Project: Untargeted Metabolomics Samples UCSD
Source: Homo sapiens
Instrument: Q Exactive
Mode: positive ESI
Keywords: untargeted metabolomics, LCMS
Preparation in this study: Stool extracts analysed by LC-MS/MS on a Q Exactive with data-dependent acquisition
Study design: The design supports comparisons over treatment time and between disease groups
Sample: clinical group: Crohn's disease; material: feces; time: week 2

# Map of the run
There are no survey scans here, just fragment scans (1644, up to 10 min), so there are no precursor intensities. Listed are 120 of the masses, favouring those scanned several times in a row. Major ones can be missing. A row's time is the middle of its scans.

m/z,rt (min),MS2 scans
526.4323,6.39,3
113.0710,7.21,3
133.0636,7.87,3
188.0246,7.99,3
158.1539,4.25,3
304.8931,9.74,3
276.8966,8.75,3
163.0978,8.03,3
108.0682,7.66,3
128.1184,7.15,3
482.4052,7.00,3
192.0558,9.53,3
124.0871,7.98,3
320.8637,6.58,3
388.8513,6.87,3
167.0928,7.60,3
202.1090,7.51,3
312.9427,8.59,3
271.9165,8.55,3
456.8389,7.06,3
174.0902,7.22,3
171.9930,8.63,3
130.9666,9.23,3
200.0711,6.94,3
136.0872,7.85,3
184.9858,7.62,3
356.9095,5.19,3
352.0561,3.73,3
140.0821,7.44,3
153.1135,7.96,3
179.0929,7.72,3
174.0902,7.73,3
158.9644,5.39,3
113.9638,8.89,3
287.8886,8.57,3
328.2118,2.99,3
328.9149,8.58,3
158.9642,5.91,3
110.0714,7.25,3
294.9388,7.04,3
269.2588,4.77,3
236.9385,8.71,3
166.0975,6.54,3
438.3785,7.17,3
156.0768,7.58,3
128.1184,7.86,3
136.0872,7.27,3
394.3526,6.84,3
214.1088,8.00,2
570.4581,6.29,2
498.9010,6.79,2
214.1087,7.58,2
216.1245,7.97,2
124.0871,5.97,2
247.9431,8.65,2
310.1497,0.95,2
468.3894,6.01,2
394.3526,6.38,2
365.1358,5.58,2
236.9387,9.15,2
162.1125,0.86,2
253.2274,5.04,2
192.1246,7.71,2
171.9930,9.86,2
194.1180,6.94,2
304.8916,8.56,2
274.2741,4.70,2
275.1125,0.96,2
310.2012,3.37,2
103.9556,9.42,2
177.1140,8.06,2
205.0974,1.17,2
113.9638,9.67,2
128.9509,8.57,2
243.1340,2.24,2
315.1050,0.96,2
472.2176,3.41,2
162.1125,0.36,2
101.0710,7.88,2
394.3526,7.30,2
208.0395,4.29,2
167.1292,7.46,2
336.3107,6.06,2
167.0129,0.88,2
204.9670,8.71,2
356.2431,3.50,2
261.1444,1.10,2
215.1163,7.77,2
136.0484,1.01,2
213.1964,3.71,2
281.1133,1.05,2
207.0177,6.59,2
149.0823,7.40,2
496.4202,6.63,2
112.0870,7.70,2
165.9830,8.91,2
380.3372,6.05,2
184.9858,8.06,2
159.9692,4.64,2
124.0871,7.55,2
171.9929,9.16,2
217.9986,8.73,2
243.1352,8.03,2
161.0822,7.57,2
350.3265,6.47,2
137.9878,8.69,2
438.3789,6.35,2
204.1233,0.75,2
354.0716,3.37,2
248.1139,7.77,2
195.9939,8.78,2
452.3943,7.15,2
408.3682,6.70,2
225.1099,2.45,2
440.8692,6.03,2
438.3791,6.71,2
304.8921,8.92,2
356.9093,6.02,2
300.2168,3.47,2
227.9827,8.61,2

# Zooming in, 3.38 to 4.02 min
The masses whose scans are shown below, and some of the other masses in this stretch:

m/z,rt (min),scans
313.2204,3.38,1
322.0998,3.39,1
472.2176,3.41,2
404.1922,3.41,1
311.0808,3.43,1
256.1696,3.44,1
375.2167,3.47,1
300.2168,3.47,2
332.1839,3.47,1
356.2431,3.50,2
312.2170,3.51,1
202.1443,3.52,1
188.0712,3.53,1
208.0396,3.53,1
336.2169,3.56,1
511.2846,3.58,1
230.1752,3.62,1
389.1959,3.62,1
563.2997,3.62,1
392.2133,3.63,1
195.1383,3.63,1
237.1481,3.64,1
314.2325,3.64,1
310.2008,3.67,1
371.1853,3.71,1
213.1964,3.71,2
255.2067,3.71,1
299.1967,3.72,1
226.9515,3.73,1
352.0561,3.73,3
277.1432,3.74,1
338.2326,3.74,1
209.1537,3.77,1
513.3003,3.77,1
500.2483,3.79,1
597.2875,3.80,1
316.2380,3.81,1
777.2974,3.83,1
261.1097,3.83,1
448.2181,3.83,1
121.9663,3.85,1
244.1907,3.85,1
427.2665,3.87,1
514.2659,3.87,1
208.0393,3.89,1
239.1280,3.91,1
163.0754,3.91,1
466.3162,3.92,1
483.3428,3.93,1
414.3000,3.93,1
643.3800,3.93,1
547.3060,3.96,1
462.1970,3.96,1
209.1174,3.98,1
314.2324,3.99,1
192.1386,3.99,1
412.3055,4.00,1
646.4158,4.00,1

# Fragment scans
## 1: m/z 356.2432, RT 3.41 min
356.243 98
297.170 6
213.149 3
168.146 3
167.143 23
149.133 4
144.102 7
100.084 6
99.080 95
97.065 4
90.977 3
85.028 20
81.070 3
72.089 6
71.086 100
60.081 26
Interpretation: Tentatively the lipid CAR 12:2;O (C19H33NO5, [M+H]+). Confidence 0.82.

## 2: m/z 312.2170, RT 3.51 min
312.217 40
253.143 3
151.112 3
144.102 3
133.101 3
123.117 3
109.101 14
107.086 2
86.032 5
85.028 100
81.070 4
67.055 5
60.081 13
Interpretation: Fragments are those of a acylcarnitine. Mass fits CAR 10:2, C17H29NO4, as [M+H]+. Double-bond position and branching are not determined.

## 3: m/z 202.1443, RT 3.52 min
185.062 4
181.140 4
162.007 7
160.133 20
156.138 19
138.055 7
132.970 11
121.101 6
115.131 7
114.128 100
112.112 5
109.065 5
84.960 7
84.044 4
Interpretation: Losses from the precursor: C2H2O to 160.133, CH2O2 to 156.138. Likely N-Acetylaminooctanoic acid, CCCCCCC(NC(C)=O)C(=O)O (C10H19NO3, [M+H]+). Confidence 0.71. Likely class: Carboxylic acids and derivatives.
Ranked candidates for C10H19NO3 [M+H]+: N-Acetylaminooctanoic acid, CCCCCCC(NC(C)=O)C(=O)O 71%; not listed 29%

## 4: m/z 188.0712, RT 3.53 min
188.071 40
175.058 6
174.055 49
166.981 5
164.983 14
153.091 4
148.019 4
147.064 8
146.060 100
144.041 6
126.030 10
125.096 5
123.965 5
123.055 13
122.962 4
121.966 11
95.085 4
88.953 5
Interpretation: Ion formula C11H10NO2+; adduct and structure open. Possibly formed in the source. Confidence 0.93.

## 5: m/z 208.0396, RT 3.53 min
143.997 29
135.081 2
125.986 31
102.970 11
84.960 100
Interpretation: Probably not a sample metabolite as such: calcium adduct ion, CaC7H10N3O2+. Confidence 0.80.

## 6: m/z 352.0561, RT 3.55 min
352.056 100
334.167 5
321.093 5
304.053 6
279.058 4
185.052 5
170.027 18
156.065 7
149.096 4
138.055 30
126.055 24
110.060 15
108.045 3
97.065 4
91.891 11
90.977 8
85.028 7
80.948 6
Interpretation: Formula only (level 4): ion C15H12F2N3O3S+; adduct uncertain.

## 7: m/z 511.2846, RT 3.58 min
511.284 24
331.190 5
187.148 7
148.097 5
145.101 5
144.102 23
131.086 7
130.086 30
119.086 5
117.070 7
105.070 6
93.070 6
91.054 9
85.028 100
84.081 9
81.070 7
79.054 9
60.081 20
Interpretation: Low-mass fragments fit 144.102 C7H14NO2+, 130.086 C6H12NO2+, 85.028 C4H5O2+, 79.054 C6H7+, 60.081 C3H10N+. Tentative formulas, best first: C26H43N2O6S+ 0.13. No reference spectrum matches.

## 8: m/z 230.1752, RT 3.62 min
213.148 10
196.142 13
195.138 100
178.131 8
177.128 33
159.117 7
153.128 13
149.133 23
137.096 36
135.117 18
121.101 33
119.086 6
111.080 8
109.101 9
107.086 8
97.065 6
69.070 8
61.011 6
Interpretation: Likely formula C12H20O3 ([M+NH4]+, ion C12H24NO3+). Confidence 0.95. Likely class: Lactones.

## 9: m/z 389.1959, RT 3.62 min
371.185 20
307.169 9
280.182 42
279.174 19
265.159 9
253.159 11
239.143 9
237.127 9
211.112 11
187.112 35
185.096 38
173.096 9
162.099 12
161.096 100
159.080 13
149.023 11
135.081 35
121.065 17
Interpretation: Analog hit: Methylprednisolone | CC1=C2CC(=O)C=CC2(C)C2C(O)CC3(C)C(CCC3(O)C(=O)CO)C2C1 | [M+H]+ | delta +13.9793 | +O -H2. 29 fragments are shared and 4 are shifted. Formula C22H28O6, [M+H]+. Suggests CH2 oxidized to a carbonyl. The link is tentative.

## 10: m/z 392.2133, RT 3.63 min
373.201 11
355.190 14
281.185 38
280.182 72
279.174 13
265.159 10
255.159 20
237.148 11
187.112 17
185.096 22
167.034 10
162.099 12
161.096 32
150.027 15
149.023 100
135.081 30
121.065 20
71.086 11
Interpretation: Low-mass fragments fit 135.081 C9H11O+, 121.065 C8H9O+, 71.086 C5H11+. No formula scored well. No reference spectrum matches.

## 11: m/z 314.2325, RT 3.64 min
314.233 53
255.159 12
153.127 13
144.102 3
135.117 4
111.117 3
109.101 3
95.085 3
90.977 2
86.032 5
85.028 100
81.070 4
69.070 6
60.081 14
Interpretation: Fragments are those of a acylcarnitine. Mass fits CAR 10:1, C17H31NO4, as [M+H]+. Double-bond position and branching are not determined.

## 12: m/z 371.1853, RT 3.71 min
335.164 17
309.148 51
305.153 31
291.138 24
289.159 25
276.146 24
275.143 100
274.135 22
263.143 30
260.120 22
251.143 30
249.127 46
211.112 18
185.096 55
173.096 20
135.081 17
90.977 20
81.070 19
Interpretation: Likely formula C22H26O5 ([M+H]+, ion C22H27O5+). Confidence 0.85. Likely class: Steroids and steroid derivatives.
Ranked candidates for C22H26O5 [M+H]+: C=C1CC2C(C(=O)CC3(C)C2CCC3(O)C(=O)CO)C2(C)C=CC(=O)C=C12 35%; not listed 65%

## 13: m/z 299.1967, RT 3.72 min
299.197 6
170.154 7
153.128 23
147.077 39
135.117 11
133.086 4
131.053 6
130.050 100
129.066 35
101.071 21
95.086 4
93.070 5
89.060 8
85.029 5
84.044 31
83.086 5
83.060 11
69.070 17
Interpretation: Ion formula C15H27N2O4+; adduct and structure open. Confidence 1.00. Likely class: Carboxylic acids and derivatives.

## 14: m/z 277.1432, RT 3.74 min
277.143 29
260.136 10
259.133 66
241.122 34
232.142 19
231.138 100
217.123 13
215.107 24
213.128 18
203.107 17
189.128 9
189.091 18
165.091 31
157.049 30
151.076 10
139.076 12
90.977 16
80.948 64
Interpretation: Losses from the precursor: H2O to 259.133, 2 H2O to 241.122, CH2O2 to 231.138, CH2O2 + H2O to 213.128. Likely formula C16H20O4 ([M+H]+, ion C16H21O4+). Confidence 0.81.
Ranked candidates: CC(=CCC1=C(C)C(=O)C(C)=C(C)C1=O)CCC(=O)O as [M+H]+ 11%; CC1=C(C)C(=O)C(CCC2(C)CCC(=O)O2)=C(C)C1=O as [M+H]+ 9%; Tocopheronic acid, CC1=C(C)C(=O)C(CCC(C)(O)CCC(=O)O)=C(C)C1=O as [M+H-H2O]+ 3%; not listed 77%

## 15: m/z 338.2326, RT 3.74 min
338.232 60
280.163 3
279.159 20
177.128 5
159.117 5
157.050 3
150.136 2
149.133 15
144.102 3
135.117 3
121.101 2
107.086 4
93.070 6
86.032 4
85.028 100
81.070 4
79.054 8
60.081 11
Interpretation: CAR 12:3, C19H31NO4, [M+H]+; acylcarnitine by its class-specific fragments.

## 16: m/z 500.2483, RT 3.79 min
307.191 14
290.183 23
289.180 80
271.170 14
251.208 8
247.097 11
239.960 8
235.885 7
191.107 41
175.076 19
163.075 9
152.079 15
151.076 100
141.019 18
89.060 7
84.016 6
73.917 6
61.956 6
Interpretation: Likely formula C24H34O10 ([M+NH4]+, ion C24H38NO10+). Confidence 0.96.

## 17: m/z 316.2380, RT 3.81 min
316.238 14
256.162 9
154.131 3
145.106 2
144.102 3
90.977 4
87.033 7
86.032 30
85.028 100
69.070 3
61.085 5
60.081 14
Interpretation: Low-mass fragments fit 85.028 C4H5O2+, 60.081 C3H10N+. No formula scored well. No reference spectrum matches.

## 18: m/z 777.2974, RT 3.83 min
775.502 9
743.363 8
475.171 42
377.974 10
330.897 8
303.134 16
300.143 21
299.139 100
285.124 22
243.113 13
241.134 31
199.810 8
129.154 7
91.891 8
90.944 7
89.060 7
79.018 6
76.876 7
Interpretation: Likely formula C39H44N4O13 ([M+H]+, ion C39H45N4O13+). Confidence 0.73. Likely class: Tetrapyrroles and derivatives.

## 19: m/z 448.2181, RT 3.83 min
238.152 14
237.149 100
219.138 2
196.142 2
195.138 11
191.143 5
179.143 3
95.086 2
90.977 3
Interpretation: Likely formula C20H30O10 ([M+NH4]+, ion C20H34NO10+). Confidence 0.86.

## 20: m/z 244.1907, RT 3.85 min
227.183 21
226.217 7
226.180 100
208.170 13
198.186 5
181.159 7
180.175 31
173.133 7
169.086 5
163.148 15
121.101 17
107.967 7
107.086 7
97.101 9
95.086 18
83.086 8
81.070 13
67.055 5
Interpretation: Likely formula C13H25NO3 ([M+H]+, ion C13H26NO3+). Confidence 0.93. Likely class: Fatty Acyls.
Ranked candidates for C13H25NO3 [M+H]+: 13-amino-13-oxotridecanoic acid, NC(=O)CCCCCCCCCCCC(=O)O (in silico) 16%; N-Undecanoylglycine, CCCCCCCCCCC(=O)NCC(=O)O 12%; not listed 72%

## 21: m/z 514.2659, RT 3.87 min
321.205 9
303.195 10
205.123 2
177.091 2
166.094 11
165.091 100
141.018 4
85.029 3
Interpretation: Likely formula C25H36O10 ([M+NH4]+, ion C25H40NO10+). Confidence 0.98. Likely class: Organooxygen compounds.
Ranked candidates for C25H36O10 [M+NH4]+: alpha-CMBHC glucuronide, Cc1c(C)c2c(c(C)c1OC1OC(C(=O)O)C(O)C(O)C1O)CCC(C)(CCCC(C)C(=O)O)O2 16%; not listed 84%

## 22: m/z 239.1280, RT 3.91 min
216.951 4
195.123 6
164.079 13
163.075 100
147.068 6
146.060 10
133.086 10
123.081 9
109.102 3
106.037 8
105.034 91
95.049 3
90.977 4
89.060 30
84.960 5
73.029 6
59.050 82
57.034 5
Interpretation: Likely formula C13H18O4 ([M+H]+, ion C13H19O4+). Confidence 0.95.
Ranked candidates for C13H18O4 [M+H]+: 2-[2-(2-methoxyethoxy)ethoxy]-1-phenylethanone, COCCOCCOCC(=O)c1ccccc1 14%; 1-(2-hydroxypropoxy)propan-2-yl benzoate, CC(O)COCC(C)OC(=O)c1ccccc1 9%; not listed 77%

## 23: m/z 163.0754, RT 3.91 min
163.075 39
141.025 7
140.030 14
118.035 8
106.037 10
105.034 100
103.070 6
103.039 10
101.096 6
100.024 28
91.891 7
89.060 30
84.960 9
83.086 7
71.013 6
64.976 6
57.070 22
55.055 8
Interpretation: Ion formula C10H11O2+; adduct and structure open. Possibly formed in the source. Confidence 0.92.

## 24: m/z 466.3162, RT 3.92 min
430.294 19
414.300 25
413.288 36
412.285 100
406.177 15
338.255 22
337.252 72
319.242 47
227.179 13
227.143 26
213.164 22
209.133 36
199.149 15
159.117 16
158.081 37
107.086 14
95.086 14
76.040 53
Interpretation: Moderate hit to glycocholic acid, CC(CCC(=O)NCC(=O)O)C1CCC2C3C(O)CC4CC(O)CCC4(C)C3CC(O)C12C; C26H43NO6 as [M+H]+. The formula is firmer than the structure. Compound class: Lipids and lipid-like molecules / Steroids and steroid derivatives.

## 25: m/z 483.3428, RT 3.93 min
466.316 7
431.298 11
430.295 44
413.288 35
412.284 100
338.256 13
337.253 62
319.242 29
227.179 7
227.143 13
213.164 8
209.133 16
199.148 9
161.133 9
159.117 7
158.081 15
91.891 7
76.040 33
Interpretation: Comes out with scan 24, and together they fit one molecule, C26H43NO6, as [M+H]+ there and [M+NH4]+ here. Formula C26H43NO6, ion [M+NH4]+. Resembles glycocholic acid (CC(CCC(=O)NCC(=O)O)C1CCC2C3C(O)CC4CC(O)CCC4(C)C3CC(O)C12C) but not peak for peak; possibly an isomer. (Lipids and lipid-like molecules / Steroids and steroid derivatives)

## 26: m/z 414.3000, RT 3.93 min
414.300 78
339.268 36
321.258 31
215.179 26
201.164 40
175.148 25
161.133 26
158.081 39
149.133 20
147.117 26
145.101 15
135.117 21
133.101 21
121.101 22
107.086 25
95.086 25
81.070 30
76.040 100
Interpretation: Ion formula C26H40NO3+; adduct and structure open. Confidence 1.00. Likely class: Steroids and steroid derivatives.

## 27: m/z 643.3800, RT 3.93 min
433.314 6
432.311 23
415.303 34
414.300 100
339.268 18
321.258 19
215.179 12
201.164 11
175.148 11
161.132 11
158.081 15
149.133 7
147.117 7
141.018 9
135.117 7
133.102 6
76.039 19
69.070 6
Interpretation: Likely formula C32H51NO11 ([M+NH4]+, ion C32H55N2O11+). Confidence 0.93. Likely class: Steroids and steroid derivatives.

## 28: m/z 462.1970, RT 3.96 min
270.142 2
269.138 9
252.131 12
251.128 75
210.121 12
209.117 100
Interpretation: Likely formula C20H28O11 ([M+NH4]+, ion C20H32NO11+). Confidence 0.99.

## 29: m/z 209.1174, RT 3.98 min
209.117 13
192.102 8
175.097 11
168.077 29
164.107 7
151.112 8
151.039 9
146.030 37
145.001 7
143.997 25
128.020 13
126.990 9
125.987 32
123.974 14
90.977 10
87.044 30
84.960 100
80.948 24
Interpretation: Tentative composition C12H17O3+. Possibly formed in the source. Much of the strong signal is not assigned to this ion.

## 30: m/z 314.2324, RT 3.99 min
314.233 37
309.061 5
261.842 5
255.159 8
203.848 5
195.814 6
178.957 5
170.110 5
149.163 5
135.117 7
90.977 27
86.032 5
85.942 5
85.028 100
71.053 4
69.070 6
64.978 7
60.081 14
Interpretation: Lipid: CAR 10:1 (C17H31NO4, [M+H]+). The chain is known only by its carbons and double bonds.

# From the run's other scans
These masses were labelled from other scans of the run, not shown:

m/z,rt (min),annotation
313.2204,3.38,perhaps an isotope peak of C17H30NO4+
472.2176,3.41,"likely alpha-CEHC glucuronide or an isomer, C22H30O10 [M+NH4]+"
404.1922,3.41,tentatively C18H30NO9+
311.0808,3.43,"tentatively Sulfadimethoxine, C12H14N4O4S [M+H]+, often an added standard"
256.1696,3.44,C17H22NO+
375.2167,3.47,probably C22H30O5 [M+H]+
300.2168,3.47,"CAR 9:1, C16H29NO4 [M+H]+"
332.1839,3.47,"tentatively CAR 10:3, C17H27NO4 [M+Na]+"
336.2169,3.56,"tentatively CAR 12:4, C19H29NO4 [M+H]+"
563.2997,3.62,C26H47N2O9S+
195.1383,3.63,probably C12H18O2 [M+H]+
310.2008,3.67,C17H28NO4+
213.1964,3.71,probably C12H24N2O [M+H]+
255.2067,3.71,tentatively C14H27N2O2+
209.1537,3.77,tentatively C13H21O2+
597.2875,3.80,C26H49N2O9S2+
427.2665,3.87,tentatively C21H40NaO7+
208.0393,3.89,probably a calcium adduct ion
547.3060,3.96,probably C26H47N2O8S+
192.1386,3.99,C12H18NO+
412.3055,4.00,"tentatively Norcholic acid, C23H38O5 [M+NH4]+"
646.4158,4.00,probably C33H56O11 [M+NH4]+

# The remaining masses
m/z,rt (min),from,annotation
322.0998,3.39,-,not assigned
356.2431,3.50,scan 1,"tentatively CAR 12:2;O, C19H33NO5 [M+H]+"
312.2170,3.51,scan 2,"CAR 10:2, C17H29NO4 [M+H]+"
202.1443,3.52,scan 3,"likely N-Acetylaminooctanoic acid, C10H19NO3 [M+H]+"
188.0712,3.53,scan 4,probably C11H10NO2+
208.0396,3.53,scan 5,probably a calcium adduct ion
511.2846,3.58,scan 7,not assigned
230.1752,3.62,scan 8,probably C12H20O3 [M+NH4]+
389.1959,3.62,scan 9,probably C22H28O6 [M+H]+
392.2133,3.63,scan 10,not assigned
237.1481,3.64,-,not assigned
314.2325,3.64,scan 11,"CAR 10:1, C17H31NO4 [M+H]+"
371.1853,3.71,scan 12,probably C22H26O5 [M+H]+
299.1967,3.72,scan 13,C15H27N2O4+
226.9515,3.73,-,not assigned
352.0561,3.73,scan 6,C15H12F2N3O3S+
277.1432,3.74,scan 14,probably C16H20O4 [M+H]+
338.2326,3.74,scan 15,"CAR 12:3, C19H31NO4 [M+H]+"
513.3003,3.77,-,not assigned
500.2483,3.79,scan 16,probably C24H34O10 [M+NH4]+
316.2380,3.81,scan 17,not assigned
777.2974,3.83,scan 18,probably C39H44N4O13 [M+H]+
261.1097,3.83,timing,probably [M+Na]+ of the molecule that gives 239.1280 (C13H18O4)
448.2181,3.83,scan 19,probably C20H30O10 [M+NH4]+
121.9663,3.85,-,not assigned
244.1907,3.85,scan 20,probably C13H25NO3 [M+H]+
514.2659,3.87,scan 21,probably C25H36O10 [M+NH4]+
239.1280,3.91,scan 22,probably C13H18O4 [M+H]+
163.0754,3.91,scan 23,C10H11O2+
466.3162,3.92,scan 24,"tentatively glycocholic acid or an isomer, C26H43NO6 [M+H]+"
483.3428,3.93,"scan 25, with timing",probably [M+NH4]+ of the molecule that gives 466.3162 (tentatively glycocholic acid or an isomer)
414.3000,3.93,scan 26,C26H40NO3+
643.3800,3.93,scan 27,probably C32H51NO11 [M+NH4]+
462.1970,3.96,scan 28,probably C20H28O11 [M+NH4]+
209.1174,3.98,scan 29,tentatively C12H17O3+ (the spectrum may be mixed)
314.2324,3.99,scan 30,"CAR 10:1, C17H31NO4 [M+H]+"

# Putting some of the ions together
- At 3.91 min, 2 masses probably come from one molecule, C13H18O4: 239.1280 [M+H]+ and 261.1097 [M+Na]+.
- At 3.92 min, 2 masses probably come from one molecule, tentatively glycocholic acid or an isomer (C26H43NO6): 466.3162 [M+H]+ and 483.3428 [M+NH4]+.